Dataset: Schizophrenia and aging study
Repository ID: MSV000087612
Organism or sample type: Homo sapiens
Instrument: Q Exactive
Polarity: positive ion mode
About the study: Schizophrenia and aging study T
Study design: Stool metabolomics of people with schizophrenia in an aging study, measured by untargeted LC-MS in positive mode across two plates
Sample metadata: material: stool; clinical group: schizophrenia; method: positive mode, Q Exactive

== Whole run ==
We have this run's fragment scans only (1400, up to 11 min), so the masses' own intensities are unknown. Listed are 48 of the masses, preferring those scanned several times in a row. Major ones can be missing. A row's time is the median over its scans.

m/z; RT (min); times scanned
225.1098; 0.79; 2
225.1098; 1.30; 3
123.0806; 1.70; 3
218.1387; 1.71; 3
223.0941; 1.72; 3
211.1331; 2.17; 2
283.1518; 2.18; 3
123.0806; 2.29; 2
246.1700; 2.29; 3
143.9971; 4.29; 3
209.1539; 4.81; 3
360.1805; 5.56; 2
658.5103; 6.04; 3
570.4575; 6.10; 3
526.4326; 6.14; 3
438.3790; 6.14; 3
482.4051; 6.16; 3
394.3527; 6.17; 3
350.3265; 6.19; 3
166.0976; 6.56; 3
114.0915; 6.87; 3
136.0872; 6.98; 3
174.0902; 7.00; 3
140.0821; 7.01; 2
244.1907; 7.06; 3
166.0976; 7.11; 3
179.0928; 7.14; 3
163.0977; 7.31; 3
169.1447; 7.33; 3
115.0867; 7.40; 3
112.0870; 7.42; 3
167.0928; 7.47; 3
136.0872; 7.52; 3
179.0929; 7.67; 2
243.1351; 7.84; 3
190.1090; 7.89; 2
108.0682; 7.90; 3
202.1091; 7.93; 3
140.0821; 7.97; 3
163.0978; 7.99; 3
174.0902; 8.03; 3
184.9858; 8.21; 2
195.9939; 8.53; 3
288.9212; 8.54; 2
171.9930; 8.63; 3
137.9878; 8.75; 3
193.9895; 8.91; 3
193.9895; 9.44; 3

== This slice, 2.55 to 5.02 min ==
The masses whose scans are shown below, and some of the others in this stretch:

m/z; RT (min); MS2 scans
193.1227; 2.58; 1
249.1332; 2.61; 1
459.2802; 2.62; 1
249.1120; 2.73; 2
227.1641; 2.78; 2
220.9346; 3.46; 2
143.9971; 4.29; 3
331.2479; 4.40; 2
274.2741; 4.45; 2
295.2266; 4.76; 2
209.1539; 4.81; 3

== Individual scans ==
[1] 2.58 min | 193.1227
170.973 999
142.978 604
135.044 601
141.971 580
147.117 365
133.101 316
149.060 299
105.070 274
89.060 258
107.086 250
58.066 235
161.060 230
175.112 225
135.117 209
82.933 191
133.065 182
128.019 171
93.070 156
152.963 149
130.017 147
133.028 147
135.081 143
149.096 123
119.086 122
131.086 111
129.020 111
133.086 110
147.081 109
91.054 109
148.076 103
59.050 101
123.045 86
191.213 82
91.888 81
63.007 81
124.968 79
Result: Ion formula C12H17O2+; adduct and structure open.
Peak assignments: 59.050 C3H7O+ | 91.054 C7H7+ | 93.070 C7H9+ | 105.070 C8H9+ | 107.086 C8H11+ | 119.086 C9H11+ | 123.045 C7H7O2+ | 131.086 C10H11+ | 133.065 C9H9O+ | 133.101 C10H13+ | 135.044 C8H7O2+ | 135.081 C9H11O+ | 135.117 C10H15+ | 147.081 C10H11O+ | 147.117 C11H15+ | 149.060 C9H9O2+ | 149.096 C10H13O+ | 175.112 C12H15O+

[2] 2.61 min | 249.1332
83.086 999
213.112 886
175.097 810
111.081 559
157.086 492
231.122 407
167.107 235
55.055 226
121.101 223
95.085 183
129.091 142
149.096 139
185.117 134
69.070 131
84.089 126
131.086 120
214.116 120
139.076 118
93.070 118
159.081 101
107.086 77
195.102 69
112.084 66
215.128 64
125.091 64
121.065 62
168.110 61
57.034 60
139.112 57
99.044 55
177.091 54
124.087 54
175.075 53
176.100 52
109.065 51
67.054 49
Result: Tentatively the lipid MG 8:1;O2 (C11H20O6, [M+H]+).
Peak assignments: 55.055 C4H7+ | 57.034 C3H5O+ | 67.054 C5H7+ | 69.070 C5H9+ | 83.086 C6H11+ | 93.070 C7H9+ | 95.085 C7H11+ | 99.044 C5H7O2+ | 107.086 C8H11+ | 109.065 C7H9O+ | 111.081 C7H11O+ | 121.065 C8H9O+ | 121.101 C9H13+ | 129.091 C7H13O2+ | 131.086 C10H11+ | 139.076 C8H11O2+ | 139.112 C9H15O+ | 149.096 C10H13O+ | 157.086 C8H13O3+ | 159.081 C11H11O+ | 167.107 C10H15O2+ | 175.097 C8H15O4+ | 177.091 C11H13O2+ | 185.117 C10H17O3+ | 195.102 C11H15O3+ | 213.112 C11H17O4+ | 231.122 C11H19O5+

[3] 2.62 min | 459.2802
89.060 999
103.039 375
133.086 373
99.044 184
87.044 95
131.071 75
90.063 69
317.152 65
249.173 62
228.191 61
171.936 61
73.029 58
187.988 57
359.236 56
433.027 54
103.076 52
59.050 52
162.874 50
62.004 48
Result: Likely decaethylene glycol, OCCOCCOCCOCCOCCOCCOCCOCCOCCOCCO (C20H42O11, [M+H]+). Likely class: Organooxygen compounds.
Structure candidates for C20H42O11 [M+H]+, most likely first: decaethylene glycol, OCCOCCOCCOCCOCCOCCOCCOCCOCCOCCO 0.75 | other 0.25
Peak assignments: 59.050 C3H7O+ | 73.029 C3H5O2+ | 87.044 C4H7O2+ | 89.060 C4H9O2+ (*CCOCCO) | 99.044 C5H7O2+ | 103.039 C4H7O3+ | 103.076 C5H11O2+ | 131.071 C6H11O3+ | 133.086 C6H13O3+ (*CCOCCOCCO)

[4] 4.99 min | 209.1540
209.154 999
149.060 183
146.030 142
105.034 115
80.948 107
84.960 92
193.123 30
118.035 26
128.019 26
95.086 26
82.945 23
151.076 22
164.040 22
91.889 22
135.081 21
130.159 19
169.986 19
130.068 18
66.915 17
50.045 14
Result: Ion formula probably C13H21O2+. This scan alone may not settle the call.

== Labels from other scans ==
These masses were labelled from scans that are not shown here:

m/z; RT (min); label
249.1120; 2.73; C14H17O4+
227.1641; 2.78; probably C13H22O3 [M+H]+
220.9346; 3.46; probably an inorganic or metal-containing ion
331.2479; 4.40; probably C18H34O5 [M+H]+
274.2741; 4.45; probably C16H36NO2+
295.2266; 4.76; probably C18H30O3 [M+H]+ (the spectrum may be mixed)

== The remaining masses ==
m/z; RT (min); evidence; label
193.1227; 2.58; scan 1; C12H17O2+
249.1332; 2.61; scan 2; tentatively MG 8:1;O2, C11H20O6 [M+H]+
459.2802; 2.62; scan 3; likely decaethylene glycol, C20H42O11 [M+H]+, usually a lab contaminant
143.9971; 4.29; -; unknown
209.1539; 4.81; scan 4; tentatively C13H21O2+